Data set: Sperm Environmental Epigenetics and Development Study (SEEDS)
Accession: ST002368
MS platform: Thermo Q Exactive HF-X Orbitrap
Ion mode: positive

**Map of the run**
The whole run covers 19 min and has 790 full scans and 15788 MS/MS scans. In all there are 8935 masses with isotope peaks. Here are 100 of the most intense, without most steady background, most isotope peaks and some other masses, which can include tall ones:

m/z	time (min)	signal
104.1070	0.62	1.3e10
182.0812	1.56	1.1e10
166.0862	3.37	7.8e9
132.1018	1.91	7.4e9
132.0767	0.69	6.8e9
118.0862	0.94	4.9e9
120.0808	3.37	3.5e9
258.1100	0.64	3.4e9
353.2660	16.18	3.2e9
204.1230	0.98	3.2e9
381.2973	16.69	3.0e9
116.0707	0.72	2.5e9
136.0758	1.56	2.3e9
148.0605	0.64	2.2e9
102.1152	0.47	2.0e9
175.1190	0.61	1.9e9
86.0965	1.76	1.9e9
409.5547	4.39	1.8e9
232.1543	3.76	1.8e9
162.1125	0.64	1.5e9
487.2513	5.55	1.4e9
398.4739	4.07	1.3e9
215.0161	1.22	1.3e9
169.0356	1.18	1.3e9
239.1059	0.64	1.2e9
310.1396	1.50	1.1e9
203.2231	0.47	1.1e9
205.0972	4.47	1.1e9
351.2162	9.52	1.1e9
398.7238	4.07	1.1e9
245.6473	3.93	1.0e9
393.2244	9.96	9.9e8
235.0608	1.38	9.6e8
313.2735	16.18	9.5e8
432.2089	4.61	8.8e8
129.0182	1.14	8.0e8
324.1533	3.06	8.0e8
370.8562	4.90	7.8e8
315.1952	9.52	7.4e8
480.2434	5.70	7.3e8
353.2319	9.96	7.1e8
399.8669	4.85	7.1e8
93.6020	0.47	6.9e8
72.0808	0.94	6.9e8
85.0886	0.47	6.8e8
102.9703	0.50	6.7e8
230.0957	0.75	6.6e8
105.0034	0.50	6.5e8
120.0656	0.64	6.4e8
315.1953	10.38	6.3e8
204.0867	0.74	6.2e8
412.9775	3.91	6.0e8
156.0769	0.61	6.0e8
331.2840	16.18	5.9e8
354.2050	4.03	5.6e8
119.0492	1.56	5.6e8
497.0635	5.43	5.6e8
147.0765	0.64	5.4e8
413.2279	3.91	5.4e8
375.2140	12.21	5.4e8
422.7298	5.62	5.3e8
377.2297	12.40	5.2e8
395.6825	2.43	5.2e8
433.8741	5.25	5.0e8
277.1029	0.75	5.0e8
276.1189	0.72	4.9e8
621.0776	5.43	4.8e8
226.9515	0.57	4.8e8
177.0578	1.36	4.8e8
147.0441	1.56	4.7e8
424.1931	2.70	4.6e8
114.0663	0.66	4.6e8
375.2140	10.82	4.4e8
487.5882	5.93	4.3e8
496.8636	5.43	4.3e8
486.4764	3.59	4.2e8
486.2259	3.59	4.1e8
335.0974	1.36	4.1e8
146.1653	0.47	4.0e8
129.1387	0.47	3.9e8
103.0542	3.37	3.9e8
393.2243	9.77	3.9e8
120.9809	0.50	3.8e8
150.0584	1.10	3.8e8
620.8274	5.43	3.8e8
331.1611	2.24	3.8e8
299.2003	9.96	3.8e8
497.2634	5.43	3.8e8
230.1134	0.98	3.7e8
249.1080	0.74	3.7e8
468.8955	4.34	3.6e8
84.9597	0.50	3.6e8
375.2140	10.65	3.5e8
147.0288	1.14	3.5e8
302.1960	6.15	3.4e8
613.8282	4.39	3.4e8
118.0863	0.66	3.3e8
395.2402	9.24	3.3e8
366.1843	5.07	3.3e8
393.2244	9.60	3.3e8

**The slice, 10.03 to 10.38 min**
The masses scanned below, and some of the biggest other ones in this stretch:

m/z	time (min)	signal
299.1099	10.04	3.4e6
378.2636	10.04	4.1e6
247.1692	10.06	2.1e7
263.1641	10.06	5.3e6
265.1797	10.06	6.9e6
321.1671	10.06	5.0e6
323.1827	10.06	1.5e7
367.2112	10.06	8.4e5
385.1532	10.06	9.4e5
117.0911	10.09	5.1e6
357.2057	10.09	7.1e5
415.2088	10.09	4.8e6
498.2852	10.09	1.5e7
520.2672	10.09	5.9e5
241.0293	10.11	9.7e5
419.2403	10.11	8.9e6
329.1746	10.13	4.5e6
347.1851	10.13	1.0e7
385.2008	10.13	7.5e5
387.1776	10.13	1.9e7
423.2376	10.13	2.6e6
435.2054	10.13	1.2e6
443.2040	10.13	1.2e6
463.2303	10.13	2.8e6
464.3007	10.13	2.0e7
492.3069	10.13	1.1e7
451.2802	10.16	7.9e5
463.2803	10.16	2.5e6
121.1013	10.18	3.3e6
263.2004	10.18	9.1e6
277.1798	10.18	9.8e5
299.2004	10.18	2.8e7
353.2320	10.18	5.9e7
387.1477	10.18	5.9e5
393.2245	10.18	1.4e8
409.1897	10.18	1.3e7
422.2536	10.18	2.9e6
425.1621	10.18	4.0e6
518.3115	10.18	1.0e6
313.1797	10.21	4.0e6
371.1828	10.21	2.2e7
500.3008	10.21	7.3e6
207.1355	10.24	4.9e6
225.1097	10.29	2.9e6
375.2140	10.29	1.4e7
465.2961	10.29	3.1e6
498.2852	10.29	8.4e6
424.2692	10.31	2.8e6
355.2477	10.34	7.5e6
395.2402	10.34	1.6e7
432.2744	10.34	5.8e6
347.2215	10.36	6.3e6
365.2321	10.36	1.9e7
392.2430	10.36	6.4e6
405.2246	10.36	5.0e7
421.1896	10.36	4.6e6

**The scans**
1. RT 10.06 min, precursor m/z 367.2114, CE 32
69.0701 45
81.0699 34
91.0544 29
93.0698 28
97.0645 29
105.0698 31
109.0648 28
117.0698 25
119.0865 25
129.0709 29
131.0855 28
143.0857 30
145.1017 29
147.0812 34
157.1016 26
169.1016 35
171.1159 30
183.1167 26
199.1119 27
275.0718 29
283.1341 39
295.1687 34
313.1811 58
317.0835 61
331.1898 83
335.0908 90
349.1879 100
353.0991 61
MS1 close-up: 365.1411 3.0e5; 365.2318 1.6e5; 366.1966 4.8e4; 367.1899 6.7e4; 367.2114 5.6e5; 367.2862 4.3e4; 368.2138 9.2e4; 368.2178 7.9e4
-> Precursor loses 2 H2O to 331.1898, 3 H2O to 313.1811. C20H31O6+; most likely C20H30O6 as [M+H]+. No structure assigned. (p = 0.81)

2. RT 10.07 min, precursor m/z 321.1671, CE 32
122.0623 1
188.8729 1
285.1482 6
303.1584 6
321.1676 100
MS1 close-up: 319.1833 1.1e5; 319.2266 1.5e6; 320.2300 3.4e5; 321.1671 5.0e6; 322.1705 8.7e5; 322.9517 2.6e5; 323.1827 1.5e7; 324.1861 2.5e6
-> Ion formula probably C16H26NaO5+.

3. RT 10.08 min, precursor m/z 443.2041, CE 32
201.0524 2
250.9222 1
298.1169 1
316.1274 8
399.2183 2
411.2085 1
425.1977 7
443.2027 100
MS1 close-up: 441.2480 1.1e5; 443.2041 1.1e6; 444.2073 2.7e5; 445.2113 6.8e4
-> Ion formula probably C23H32NaO7+. A better scan would help confirm this. (p = 0.75).
Candidates for C23H32O7 [M+Na]+, with the chance of each: O=C(O)C1(CCCCCc2cc(O)c(CCCCC3(C(=O)O)CC3)c(O)c2O)CC1 6% | O=C(O)C1(CCCCCc2c(O)cc(CCCCC3(C(=O)O)CC3)c(O)c2O)CC1 6% | O=C(O)C1(CCCCCc2c(O)c(O)cc(CCCCC3(C(=O)O)CC3)c2O)CC1 6% | O=C(O)C1(CCCCCc2c(O)c(O)cc(O)c2CCCCC2(C(=O)O)CC2)CC1 6% | O=C(O)C1(CCCCCc2c(CCCCC3(C(=O)O)CC3)cc(O)c(O)c2O)CC1 5% | not listed 71%

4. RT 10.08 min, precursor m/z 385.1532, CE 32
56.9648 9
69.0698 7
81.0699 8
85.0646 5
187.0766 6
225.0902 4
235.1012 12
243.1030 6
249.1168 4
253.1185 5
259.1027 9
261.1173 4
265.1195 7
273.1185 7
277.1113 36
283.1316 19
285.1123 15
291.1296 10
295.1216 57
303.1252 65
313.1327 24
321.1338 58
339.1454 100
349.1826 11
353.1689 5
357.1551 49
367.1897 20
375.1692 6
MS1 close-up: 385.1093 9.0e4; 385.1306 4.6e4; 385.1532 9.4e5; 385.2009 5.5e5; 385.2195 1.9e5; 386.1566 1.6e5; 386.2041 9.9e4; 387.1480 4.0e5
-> Fragments with one fitting formula: 81.0699 C6H9+, 69.0698 C5H9+.

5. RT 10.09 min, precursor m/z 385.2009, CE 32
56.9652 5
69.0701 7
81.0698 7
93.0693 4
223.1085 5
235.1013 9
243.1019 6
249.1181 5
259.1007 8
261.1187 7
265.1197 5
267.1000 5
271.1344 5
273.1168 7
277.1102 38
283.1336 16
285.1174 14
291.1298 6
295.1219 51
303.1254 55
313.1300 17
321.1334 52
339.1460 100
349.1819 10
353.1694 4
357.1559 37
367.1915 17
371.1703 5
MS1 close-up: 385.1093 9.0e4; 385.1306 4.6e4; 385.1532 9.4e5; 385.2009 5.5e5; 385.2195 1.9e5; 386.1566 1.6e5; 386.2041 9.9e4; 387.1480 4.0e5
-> The ion is C23H29O5+. A better scan would help confirm this. The spectrum may be mixed.

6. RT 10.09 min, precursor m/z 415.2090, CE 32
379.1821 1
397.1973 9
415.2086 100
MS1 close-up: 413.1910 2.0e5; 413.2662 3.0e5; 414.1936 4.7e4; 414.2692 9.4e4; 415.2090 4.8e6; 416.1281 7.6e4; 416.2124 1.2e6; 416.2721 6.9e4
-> Ion formula probably C22H32NaO6+.

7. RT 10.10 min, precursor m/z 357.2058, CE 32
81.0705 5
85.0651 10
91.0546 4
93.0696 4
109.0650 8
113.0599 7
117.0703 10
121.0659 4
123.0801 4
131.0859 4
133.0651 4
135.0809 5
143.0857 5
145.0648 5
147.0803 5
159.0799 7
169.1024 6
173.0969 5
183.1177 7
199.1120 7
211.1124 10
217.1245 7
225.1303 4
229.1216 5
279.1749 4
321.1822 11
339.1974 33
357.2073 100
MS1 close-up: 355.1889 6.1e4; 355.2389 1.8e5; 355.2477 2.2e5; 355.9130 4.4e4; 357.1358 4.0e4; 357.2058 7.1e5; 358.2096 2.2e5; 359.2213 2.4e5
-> Ion formula probably C22H29O4+. (p = 0.86)

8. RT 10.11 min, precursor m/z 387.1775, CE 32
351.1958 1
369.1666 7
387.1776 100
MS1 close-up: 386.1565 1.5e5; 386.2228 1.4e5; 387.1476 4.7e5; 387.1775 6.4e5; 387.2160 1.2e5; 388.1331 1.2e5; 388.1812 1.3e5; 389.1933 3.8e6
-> Precursor loses H2O to 369.1666. Ion formula probably C20H28NaO6+. A better scan would help confirm this. (p = 0.80) The spectrum may be mixed.

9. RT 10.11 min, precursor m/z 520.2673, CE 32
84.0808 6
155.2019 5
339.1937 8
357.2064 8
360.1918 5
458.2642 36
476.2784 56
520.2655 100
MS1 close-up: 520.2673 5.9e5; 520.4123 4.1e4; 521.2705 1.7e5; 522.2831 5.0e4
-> Precursor loses CO2 to 476.2784. Assigned ions: 476.2784 C28H39NNaO4+, 357.2064 C22H29O4+, 339.1937 C20H28NaO3+. C29H39NNaO6+; most likely C29H39NO6 as [M+Na]+. No structure assigned. (p = 0.85)

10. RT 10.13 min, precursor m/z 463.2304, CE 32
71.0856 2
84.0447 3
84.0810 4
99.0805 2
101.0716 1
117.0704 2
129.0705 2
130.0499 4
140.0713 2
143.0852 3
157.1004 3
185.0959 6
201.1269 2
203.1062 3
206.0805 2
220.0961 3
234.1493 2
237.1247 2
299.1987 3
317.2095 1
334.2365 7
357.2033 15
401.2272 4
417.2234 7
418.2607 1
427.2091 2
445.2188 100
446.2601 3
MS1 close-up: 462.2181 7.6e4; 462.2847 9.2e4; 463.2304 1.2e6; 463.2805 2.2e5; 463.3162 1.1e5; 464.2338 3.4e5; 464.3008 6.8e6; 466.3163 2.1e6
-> C23H36NaO8+; most likely C23H36O8 as [M+Na]+. No structure assigned. (p = 0.76)

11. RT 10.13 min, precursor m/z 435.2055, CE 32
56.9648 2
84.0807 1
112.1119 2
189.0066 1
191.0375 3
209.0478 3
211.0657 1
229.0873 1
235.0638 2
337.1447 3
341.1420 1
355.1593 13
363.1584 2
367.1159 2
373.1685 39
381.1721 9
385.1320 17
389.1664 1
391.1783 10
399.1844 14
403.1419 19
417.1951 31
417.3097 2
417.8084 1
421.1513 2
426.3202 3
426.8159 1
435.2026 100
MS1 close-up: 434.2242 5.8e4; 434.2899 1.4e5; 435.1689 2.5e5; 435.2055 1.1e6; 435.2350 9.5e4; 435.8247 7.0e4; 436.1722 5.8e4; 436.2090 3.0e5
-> Precursor loses H2O to 417.1951, 2 H2O to 399.1844. Fragments with one fitting formula: 112.1119 C7H14N+.

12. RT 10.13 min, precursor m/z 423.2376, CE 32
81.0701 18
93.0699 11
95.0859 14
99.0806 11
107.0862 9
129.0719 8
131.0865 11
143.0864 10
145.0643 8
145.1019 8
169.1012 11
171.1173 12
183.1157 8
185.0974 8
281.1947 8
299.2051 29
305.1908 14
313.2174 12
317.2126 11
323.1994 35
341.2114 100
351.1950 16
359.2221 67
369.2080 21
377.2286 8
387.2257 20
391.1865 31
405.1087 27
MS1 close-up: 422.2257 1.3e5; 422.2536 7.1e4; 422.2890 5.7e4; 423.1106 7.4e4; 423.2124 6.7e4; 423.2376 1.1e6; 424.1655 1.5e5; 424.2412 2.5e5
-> Precursor loses CH2O2 + H2O to 359.2221. Peaks explained: 359.2221 C22H31O4+, 351.1950 C23H27O3+, 341.2114 C22H29O3+, 81.0701 C6H9+. C23H35O7+; most likely C23H34O7 as [M+H]+. No structure assigned. (p = 0.76)

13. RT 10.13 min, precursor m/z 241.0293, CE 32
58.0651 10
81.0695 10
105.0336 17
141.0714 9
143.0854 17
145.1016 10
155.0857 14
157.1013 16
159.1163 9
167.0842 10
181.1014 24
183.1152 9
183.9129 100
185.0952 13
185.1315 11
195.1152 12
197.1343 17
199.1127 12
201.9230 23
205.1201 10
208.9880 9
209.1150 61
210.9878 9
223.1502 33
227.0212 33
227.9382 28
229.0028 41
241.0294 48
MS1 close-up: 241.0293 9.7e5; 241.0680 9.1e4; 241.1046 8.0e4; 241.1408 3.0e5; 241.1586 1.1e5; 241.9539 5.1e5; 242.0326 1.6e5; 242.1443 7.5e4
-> The ion is C12H10NaO2S+. This ion alone may not settle the call. Some main peaks are unassigned, so the spectrum may be mixed.

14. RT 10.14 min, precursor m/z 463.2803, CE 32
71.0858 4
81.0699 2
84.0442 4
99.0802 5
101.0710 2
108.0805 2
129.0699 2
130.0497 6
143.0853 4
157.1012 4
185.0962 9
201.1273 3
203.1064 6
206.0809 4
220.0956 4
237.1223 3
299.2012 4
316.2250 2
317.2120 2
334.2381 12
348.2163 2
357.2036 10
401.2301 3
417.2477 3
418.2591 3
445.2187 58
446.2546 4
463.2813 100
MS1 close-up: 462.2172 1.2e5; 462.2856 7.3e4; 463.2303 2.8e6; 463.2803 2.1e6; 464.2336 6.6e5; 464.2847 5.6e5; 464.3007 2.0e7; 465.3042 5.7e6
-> Ion formula probably C25H39N2O6+. This ion alone may not settle the call. The spectrum may be mixed.

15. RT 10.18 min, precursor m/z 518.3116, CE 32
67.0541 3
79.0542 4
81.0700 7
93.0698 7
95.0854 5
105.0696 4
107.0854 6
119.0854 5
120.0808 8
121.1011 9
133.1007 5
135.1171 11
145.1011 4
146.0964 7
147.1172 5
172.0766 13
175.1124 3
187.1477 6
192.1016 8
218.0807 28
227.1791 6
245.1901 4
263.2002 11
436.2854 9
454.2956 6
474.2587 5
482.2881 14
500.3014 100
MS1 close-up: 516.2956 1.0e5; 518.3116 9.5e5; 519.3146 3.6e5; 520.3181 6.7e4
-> Precursor loses H2O to 500.3014. Assigned product ions: 500.3014 C29H42NO6+, 436.2854 C28H38NO3+, 263.2002 C17H27O2+, 218.0807 C12H12NO3+, 172.0766 C11H10NO+, 135.1171 C10H15+. C29H44NO7+; most likely C29H43NO7 as [M+H]+. No structure assigned. (p = 0.85)

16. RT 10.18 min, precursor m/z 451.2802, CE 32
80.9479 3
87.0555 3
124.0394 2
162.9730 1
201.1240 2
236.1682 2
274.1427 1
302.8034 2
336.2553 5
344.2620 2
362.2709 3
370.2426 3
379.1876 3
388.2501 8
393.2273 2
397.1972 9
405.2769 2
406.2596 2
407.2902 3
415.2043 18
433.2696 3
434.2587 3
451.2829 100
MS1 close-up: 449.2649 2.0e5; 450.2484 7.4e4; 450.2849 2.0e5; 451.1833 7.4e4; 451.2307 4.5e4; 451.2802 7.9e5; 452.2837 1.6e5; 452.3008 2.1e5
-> Precursor loses H2O to 433.2696, CO2 to 407.2902, CH3NO to 406.2596. Ion formula probably C24H39N2O6+.

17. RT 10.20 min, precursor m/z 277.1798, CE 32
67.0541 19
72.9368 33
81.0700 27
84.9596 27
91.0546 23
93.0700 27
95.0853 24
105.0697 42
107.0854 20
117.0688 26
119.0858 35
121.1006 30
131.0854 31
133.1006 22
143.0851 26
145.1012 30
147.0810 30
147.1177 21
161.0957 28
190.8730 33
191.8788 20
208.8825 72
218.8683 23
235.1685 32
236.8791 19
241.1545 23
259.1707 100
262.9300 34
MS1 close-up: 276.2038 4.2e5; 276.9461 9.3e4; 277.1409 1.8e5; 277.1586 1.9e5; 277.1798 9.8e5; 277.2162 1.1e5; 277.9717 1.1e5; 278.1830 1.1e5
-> Precursor loses C2H2O to 235.1685. Ion formula probably C17H25O3+. (p = 0.63)

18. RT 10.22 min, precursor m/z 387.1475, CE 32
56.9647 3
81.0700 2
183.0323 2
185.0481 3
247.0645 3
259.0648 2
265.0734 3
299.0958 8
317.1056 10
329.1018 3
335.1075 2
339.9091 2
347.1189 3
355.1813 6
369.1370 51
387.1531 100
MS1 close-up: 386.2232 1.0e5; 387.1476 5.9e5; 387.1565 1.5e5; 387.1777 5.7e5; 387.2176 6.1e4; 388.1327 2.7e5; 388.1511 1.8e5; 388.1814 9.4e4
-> Precursor loses H2O to 369.1370. Tentative formulas, best first: C18H27O7S+, score 0.29. The spectrum may be mixed.

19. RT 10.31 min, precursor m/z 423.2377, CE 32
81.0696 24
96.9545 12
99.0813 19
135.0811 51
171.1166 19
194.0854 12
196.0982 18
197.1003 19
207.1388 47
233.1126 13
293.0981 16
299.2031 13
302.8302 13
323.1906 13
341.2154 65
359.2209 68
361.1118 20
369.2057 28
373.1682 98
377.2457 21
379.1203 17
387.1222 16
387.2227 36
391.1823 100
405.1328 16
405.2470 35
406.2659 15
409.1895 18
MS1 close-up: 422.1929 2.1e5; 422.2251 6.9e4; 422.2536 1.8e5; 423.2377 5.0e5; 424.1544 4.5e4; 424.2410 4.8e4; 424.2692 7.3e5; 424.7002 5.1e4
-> Precursor loses 3 H2O to 369.2057, CH2O2 + H2O to 359.2209. The ion is C23H35O7+. A better scan would help confirm this.

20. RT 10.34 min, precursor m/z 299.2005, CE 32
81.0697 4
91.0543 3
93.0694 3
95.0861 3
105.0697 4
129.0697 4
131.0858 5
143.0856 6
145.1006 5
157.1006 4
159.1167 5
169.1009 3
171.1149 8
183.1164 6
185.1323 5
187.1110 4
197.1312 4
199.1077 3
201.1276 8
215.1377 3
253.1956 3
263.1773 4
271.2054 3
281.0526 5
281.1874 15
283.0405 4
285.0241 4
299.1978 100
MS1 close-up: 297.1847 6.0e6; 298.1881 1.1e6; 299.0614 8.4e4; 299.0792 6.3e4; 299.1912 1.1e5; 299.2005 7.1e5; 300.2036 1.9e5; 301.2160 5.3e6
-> Precursor loses CO to 271.2054, CH2O2 to 253.1956. Fragments with one fitting formula: 159.1167 C12H15+, 143.0856 C11H11+, 131.0858 C10H11+, 129.0697 C10H9+, 81.0697 C6H9+.

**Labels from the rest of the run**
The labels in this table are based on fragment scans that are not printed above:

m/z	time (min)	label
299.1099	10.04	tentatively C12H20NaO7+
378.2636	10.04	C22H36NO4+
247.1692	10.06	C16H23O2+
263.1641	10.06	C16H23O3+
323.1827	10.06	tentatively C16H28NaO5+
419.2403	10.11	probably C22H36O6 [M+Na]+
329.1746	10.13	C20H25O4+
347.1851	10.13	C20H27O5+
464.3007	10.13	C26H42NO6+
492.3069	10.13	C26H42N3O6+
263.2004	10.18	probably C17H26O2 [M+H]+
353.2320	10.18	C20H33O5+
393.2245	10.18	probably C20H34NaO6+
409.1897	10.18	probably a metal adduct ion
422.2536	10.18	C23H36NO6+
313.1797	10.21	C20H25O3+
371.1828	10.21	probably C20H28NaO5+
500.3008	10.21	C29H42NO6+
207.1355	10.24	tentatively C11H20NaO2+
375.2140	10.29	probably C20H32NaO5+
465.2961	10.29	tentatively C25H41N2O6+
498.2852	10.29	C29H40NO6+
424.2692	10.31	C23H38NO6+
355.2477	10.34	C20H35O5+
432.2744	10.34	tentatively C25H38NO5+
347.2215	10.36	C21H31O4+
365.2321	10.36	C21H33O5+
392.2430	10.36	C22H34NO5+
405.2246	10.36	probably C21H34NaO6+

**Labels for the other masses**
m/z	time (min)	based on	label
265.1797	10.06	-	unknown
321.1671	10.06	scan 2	tentatively C16H26NaO5+
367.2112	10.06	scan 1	probably C20H30O6 [M+H]+
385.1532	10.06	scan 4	unknown
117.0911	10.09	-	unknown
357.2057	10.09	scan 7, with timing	C22H29O4+, probably an in-source fragment of the molecule that gives 520.2672 (C29H39NO6)
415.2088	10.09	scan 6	tentatively C22H32NaO6+
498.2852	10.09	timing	probably [M+H]+ of the molecule that gives 520.2672 (C29H39NO6)
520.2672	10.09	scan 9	probably C29H39NO6 [M+Na]+
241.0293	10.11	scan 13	probably C12H10NaO2S+ (the spectrum may be mixed)
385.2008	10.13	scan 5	probably C23H29O5+ (the spectrum may be mixed)
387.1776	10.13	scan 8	tentatively C20H28NaO6+ (the spectrum may be mixed)
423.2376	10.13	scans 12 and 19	probably C23H34O7 [M+H]+
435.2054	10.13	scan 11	unknown
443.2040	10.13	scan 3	tentatively C23H32NaO7+
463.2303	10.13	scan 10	probably C23H36O8 [M+Na]+
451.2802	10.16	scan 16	tentatively C24H39N2O6+
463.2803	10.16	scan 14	tentatively C25H39N2O6+ (the spectrum may be mixed)
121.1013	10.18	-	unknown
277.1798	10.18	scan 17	tentatively C17H25O3+
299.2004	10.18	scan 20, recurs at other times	unknown (perhaps background, or a peak's tail)
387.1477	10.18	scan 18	unknown
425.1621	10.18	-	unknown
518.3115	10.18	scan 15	probably C29H43NO7 [M+H]+
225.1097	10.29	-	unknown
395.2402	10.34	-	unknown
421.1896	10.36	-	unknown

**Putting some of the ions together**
- At 10.09 min, 3 masses probably come from one molecule, C29H39NO6: 520.2672 [M+Na]+, 498.2852 [M+H]+ and 357.2057 fragment.